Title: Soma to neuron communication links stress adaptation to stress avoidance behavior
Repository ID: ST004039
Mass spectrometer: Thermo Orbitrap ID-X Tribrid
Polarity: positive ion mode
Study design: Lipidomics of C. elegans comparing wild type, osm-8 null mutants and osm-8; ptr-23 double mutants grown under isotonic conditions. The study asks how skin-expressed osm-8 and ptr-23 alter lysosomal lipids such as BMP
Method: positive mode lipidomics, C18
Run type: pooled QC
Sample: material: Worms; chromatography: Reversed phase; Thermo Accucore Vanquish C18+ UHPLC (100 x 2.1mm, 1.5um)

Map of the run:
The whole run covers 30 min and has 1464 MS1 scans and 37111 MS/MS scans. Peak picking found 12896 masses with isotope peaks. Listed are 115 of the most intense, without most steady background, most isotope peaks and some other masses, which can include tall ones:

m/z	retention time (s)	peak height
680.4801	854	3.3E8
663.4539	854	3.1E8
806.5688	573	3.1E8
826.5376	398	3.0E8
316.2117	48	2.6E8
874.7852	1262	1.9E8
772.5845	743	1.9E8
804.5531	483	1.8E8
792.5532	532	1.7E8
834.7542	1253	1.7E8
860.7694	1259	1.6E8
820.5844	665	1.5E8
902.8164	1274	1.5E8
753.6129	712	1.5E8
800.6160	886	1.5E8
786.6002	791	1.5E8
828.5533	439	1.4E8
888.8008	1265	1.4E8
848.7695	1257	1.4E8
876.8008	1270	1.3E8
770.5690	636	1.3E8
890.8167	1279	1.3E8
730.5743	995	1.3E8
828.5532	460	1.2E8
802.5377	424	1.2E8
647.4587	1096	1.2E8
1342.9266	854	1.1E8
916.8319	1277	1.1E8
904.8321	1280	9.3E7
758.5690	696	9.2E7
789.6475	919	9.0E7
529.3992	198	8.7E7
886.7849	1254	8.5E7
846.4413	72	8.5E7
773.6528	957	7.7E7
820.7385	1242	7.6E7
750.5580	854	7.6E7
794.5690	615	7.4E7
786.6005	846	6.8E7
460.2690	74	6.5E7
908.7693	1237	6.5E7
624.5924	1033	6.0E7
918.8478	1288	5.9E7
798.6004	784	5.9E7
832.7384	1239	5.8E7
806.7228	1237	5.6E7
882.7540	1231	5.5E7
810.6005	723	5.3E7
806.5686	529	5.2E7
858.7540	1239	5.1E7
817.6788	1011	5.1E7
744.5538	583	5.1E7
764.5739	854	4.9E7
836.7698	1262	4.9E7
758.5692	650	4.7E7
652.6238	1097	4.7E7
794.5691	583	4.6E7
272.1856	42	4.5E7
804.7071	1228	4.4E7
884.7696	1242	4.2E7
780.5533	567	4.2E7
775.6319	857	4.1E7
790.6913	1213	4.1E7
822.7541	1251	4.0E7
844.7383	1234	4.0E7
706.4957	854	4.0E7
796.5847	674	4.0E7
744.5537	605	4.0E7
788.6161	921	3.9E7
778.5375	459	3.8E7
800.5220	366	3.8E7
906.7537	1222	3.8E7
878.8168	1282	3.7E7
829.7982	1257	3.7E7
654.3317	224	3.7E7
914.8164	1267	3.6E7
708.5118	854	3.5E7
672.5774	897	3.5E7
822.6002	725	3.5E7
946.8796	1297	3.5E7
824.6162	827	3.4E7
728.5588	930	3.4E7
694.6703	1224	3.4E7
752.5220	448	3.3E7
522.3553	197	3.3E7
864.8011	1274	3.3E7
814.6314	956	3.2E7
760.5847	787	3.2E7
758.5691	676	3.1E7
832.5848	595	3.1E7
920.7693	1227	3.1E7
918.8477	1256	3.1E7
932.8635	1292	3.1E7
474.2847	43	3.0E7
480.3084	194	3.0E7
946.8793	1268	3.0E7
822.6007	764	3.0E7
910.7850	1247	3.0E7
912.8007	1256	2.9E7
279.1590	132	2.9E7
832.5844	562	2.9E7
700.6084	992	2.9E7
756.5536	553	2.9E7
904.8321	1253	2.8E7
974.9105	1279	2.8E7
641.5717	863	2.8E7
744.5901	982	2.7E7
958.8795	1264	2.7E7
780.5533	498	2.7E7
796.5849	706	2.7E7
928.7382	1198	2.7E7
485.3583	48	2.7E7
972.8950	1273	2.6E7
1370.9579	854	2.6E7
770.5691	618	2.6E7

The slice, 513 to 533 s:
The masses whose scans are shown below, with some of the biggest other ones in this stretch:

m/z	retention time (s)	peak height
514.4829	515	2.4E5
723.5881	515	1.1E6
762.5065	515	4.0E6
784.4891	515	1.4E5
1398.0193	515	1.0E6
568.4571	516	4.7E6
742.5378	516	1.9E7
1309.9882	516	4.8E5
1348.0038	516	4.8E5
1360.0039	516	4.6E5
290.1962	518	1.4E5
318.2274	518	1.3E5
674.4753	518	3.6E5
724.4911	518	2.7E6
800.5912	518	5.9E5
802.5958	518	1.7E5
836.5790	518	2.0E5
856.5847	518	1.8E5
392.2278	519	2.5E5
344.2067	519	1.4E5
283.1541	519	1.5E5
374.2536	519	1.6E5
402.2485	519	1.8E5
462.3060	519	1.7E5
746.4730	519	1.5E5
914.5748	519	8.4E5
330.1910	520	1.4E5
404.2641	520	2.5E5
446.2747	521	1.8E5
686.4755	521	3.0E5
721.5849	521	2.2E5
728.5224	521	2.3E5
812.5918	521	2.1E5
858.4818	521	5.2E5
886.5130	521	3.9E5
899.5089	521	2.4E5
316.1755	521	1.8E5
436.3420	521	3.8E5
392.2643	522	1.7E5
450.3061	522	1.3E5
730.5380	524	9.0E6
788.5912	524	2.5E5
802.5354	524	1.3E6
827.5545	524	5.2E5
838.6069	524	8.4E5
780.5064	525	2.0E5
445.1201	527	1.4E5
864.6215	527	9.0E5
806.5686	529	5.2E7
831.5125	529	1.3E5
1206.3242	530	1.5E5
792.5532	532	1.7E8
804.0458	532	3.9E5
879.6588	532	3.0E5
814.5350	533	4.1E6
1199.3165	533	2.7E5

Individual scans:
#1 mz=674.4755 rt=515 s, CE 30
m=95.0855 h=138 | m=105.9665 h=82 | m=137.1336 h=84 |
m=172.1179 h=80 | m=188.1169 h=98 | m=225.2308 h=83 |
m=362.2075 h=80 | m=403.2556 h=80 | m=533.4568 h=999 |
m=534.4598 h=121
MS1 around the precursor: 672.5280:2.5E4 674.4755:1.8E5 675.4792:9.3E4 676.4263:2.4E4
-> Level 3: PE 31:2 | C36H68NO8P | [M+H]+.
Annotated peaks: 95.0855 C7H11+; 362.2075 C17H33NO5P+; 533.4568 C34H61O4+

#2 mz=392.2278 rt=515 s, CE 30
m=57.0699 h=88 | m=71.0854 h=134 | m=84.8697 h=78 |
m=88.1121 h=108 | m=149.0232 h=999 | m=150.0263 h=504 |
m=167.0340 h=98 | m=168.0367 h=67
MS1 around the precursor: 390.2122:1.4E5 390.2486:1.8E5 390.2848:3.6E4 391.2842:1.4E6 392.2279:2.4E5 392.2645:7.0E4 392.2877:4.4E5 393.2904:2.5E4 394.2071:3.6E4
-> Tentative composition C18H34NO8+. Another ion of the same compound would help confirm this. Confidence 0.65. The spectrum may be mixed.
Annotated peaks: 57.0699 C4H9+; 71.0854 C5H11+; 88.1121 C5H14N+; 149.0232 C8H5O3+; 167.0340 C8H7O4+

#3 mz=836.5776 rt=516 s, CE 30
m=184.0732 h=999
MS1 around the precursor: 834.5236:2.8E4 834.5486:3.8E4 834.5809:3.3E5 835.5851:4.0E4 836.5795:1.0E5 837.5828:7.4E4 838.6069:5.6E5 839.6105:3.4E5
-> Tentative composition C47H83NO9P+.
Annotated peaks: 184.0732 C5H15NO4P+

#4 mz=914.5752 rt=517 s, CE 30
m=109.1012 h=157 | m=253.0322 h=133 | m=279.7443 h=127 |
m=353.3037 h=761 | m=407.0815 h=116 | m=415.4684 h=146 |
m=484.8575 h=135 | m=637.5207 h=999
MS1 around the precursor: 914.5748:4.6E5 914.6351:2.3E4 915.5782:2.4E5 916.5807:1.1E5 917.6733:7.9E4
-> Ion formula C48H85NO13P+; adduct and structure open. Confidence 0.99. Likely class: Glycerophospholipids.
Annotated peaks: 109.1012 C8H13+; 253.0322 C4H14O10P+; 353.3037 C22H41O3+; 637.5207 C45H67NO+•

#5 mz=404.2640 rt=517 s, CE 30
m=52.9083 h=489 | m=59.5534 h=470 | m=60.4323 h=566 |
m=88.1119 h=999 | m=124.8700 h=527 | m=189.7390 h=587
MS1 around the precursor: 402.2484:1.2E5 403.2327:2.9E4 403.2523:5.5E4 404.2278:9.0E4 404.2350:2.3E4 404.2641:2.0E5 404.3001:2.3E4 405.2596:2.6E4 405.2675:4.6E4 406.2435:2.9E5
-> Tentative composition C20H38NO7+. This scan alone may not settle the call. Some main peaks are unassigned, so the spectrum may be mixed.

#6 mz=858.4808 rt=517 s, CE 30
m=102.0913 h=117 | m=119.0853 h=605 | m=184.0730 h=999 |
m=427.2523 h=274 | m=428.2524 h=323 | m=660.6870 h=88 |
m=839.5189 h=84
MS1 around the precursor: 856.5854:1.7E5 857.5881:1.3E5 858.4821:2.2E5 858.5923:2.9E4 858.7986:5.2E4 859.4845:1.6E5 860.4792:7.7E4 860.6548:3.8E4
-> Fragments with one fitting formula: 119.0853 C9H11+, 102.0913 C5H12NO+.

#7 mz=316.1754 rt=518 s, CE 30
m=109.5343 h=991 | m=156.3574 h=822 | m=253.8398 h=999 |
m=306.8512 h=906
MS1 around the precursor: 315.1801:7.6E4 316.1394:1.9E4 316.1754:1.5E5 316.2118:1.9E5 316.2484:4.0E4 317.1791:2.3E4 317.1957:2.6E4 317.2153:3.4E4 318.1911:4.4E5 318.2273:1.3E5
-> Ion formula C15H26NO6+; adduct and structure open. This scan alone may not settle the call. Some main peaks are unassigned, so the spectrum may be mixed. The spectrum may be mixed.

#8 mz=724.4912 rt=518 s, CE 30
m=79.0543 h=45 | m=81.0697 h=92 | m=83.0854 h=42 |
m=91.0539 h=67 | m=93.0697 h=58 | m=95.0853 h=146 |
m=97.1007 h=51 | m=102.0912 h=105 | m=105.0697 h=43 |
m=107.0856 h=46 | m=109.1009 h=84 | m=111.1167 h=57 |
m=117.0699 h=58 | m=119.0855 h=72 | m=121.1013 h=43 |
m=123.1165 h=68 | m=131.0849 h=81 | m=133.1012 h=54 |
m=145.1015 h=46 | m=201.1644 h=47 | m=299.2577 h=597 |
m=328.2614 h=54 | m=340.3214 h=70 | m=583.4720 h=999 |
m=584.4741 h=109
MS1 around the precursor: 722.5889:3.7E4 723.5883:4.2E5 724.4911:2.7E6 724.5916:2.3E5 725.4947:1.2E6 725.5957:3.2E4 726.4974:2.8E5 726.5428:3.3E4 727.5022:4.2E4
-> PE 35:5, C40H70NO8P, [M+H]+; phosphatidylethanolamine by its class-specific fragments. Only the total of carbons and double bonds is known.
Annotated peaks: 79.0543 C6H7+; 81.0697 C6H9+; 83.0854 C6H11+; 91.0539 C7H7+; 93.0697 C7H9+; 95.0853 C7H11+; 97.1007 C7H13+; 102.0912 C5H12NO+; 105.0697 C8H9+; 107.0856 C8H11+; 109.1009 C8H13+; 111.1167 C8H15+; 117.0699 C9H9+; 119.0855 C9H11+; 121.1013 C9H13+; 123.1165 C9H15+; 131.0849 C10H11+; 133.1012 C10H13+; 145.1015 C11H13+; 201.1644 C15H21+; 299.2577 C18H35O3+; 340.3214 C21H42NO2+; 583.4720 C38H63O4+

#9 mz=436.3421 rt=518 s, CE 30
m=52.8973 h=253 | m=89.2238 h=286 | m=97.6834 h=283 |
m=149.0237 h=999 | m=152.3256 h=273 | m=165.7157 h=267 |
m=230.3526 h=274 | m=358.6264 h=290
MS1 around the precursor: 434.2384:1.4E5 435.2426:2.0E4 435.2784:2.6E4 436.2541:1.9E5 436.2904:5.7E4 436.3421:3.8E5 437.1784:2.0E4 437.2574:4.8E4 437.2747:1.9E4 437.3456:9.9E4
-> Ion formula C26H46NO4+; adduct and structure open. This scan alone may not settle the call. Some main peaks are unassigned, so the spectrum may be mixed.

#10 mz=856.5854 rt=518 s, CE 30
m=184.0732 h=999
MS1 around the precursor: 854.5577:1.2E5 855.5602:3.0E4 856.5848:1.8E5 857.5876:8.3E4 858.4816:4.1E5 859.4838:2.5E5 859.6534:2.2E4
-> Likely the lipid PC 42:9 (C50H82NO8P, [M+H]+). Confidence 0.73.
Annotated peaks: 184.0732 C5H15NO4P+

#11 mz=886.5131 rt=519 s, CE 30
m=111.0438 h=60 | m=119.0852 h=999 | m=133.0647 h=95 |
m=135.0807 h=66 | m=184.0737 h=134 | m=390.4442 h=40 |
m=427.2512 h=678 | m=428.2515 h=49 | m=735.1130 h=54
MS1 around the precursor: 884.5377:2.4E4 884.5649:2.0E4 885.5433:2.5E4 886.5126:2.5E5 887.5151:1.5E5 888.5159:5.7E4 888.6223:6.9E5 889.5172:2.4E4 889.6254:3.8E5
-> Fragments with one fitting formula: 119.0852 C9H11+, 111.0438 C6H7O2+.

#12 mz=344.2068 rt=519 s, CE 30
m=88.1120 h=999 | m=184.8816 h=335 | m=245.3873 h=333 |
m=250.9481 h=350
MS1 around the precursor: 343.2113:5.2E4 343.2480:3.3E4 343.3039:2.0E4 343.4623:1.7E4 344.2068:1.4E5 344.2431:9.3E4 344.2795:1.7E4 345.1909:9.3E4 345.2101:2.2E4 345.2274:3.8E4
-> Ion formula C17H30NO6+; adduct and structure open. Another ion of the same compound would help confirm this.

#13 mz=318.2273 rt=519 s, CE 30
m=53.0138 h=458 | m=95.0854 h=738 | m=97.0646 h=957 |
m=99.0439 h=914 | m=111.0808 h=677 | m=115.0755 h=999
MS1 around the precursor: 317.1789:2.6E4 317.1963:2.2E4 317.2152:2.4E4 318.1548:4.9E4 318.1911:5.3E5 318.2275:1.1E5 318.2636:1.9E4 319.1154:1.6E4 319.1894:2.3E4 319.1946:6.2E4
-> Tentative composition C16H32NO5+. This scan alone may not settle the call. Confidence 0.87. The spectrum may be mixed.
Annotated peaks: 95.0854 C7H11+; 97.0646 C6H9O+; 99.0439 C5H7O2+; 111.0808 C7H11O+; 115.0755 C6H11O2+

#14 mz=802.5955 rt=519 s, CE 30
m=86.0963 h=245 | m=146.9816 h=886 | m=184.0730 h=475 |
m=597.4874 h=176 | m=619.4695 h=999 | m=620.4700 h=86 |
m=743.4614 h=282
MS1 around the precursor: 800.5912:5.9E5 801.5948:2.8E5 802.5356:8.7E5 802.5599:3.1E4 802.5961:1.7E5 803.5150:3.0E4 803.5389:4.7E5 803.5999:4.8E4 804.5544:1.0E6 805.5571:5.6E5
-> Tentatively the lipid PC 36:2;O (C44H84NO9P, [M+H]+). The call may need more than this one scan. Confidence 0.62. The spectrum may be mixed.
Annotated peaks: 86.0963 C5H12N+; 184.0730 C5H15NO4P+; 619.4695 C34H68O7P+

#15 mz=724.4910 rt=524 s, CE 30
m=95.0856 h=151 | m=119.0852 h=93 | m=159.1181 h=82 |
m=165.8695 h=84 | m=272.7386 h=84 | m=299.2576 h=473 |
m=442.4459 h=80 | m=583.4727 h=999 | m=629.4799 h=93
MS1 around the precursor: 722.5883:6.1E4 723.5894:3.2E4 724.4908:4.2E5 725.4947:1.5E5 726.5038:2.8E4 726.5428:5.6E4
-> [M+H]+ of PE 35:5, C40H70NO8P (rule-based lipid annotation).
Annotated peaks: 95.0856 C7H11+; 119.0852 C9H11+; 299.2576 C18H35O3+; 583.4727 C38H63O4+

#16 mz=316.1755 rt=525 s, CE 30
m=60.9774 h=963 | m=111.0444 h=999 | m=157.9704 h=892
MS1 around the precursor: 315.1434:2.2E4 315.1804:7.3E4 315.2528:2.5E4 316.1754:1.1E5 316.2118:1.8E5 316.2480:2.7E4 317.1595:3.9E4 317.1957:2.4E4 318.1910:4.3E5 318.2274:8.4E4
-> Tentative composition C15H26NO6+. This scan alone may not settle the call. The spectrum may be mixed.

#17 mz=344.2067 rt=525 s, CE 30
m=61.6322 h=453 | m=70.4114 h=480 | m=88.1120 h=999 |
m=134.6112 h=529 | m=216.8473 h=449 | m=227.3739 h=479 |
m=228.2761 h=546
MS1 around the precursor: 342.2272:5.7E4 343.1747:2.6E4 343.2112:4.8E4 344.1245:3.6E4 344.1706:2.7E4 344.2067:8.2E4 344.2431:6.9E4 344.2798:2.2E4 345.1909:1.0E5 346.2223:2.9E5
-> Tentative composition C17H30NO6+. Another ion of the same compound would help confirm this. Some main peaks are unassigned, so the spectrum may be mixed. The spectrum may be mixed.

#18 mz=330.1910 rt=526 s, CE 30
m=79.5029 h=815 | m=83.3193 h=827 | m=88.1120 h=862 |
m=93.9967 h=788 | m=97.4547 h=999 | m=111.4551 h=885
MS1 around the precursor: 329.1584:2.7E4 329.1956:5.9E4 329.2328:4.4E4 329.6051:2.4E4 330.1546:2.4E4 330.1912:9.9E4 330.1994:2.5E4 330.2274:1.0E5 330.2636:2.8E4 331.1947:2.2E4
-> Tentative composition C16H28NO6+. This scan alone may not settle the call. Some main peaks are unassigned, so the spectrum may be mixed. The spectrum may be mixed.

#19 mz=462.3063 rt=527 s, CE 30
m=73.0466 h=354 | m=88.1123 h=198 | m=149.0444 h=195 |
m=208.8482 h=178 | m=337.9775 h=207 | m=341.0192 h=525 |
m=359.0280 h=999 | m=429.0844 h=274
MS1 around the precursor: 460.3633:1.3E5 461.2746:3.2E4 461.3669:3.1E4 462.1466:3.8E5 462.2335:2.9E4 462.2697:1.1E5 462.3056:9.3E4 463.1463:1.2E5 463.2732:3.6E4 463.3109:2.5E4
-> Likely siloxane background ion. Confidence 0.95. The spectrum may be mixed.

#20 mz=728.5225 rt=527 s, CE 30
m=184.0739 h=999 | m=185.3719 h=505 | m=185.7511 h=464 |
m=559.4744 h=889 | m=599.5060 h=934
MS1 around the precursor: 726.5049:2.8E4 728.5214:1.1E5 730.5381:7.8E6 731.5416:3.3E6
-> Likely formula C40H74NO8P ([M+H]+, ion C40H75NO8P+).

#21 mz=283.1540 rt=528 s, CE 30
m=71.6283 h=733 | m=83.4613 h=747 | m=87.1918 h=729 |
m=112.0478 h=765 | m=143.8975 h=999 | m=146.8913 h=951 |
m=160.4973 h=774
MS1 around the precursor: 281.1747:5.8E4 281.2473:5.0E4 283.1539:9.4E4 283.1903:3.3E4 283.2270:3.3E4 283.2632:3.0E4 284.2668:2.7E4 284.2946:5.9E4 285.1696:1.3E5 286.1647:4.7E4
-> Tentative composition C15H23O5+. This scan alone may not settle the call. Some main peaks are unassigned, so the spectrum may be mixed. The spectrum may be mixed.

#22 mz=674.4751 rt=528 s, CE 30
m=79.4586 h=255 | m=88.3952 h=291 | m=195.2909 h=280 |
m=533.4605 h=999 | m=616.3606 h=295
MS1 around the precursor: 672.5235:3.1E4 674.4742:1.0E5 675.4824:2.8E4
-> Tentative composition C36H69NO8P+. This scan alone may not settle the call. Some main peaks are unassigned, so the spectrum may be mixed.

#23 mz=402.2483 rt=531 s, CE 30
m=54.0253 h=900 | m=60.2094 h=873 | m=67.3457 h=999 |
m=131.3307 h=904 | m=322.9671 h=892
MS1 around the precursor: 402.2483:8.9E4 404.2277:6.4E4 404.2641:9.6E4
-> Tentative composition C20H36NO7+. This scan alone may not settle the call. Some main peaks are unassigned, so the spectrum may be mixed.

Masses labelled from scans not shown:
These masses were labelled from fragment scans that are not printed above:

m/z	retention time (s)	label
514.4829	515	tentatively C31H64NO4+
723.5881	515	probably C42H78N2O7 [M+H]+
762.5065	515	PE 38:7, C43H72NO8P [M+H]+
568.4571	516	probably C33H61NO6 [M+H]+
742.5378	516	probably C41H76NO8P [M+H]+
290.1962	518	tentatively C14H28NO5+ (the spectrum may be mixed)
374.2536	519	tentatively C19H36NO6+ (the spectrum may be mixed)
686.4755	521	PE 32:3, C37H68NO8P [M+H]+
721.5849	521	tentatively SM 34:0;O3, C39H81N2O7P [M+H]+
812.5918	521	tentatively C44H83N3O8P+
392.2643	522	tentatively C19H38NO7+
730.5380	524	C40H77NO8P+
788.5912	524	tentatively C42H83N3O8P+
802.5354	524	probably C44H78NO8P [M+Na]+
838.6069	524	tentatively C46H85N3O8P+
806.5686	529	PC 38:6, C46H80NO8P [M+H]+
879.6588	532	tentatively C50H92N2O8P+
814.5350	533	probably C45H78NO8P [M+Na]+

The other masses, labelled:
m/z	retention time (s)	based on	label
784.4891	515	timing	probably [M+Na]+ of the molecule that gives 762.5065 (PE 38:7)
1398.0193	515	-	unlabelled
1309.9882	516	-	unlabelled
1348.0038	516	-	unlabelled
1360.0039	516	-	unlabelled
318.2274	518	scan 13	tentatively C16H32NO5+ (the spectrum may be mixed)
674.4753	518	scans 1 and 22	PE 31:2, C36H68NO8P [M+H]+
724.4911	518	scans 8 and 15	PE 35:5, C40H70NO8P [M+H]+
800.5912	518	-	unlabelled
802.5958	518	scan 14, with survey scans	probably an isotope peak of 800.5912, and not the ion that its scan alone suggests
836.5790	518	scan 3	tentatively C47H83NO9P+
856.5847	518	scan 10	likely PC 42:9, C50H82NO8P [M+H]+
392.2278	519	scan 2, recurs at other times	tentatively C18H34NO8+ (the spectrum may be mixed) (perhaps background, or a peak's tail)
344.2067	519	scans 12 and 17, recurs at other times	probably C17H30NO6+ (perhaps background, or a peak's tail)
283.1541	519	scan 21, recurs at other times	tentatively C15H23O5+ (the spectrum may be mixed) (perhaps background, or a peak's tail)
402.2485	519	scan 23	tentatively C20H36NO7+ (the spectrum may be mixed)
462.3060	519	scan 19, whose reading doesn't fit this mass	unlabelled
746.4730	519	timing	probably [M+Na]+ of the molecule that gives 724.4911 (PE 35:5)
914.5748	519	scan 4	C48H85NO13P+
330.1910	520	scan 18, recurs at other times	tentatively C16H28NO6+ (the spectrum may be mixed) (perhaps background, or a peak's tail)
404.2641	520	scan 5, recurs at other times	tentatively C20H38NO7+ (the spectrum may be mixed) (perhaps background, or a peak's tail)
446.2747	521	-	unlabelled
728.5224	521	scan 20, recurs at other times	probably C40H74NO8P [M+H]+ (perhaps background, or a peak's tail)
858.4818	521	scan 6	unlabelled
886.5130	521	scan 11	unlabelled
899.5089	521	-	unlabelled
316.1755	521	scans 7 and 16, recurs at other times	probably C15H26NO6+ (the spectrum may be mixed) (perhaps background, or a peak's tail)
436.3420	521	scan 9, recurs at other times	probably C26H46NO4+ (the spectrum may be mixed) (perhaps background, or a peak's tail)
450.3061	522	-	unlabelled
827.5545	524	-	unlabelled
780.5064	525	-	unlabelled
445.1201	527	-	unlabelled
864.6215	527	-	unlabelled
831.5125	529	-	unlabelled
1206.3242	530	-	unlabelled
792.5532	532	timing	probably [M+H]+ of the molecule that gives 814.5350 (C45H78NO8P)
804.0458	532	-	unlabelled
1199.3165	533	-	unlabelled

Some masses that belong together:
- At 515 s, 2 masses probably come from one molecule, PE 38:7 (C43H72NO8P): 762.5065 [M+H]+ and 784.4891 [M+Na]+.
- At 518 s, 2 masses probably come from one molecule, PE 35:5 (C40H70NO8P): 724.4911 [M+H]+ and 746.4730 [M+Na]+.
- At 533 s, 2 masses probably come from one molecule, C45H78NO8P: 814.5350 [M+Na]+ and 792.5532 [M+H]+.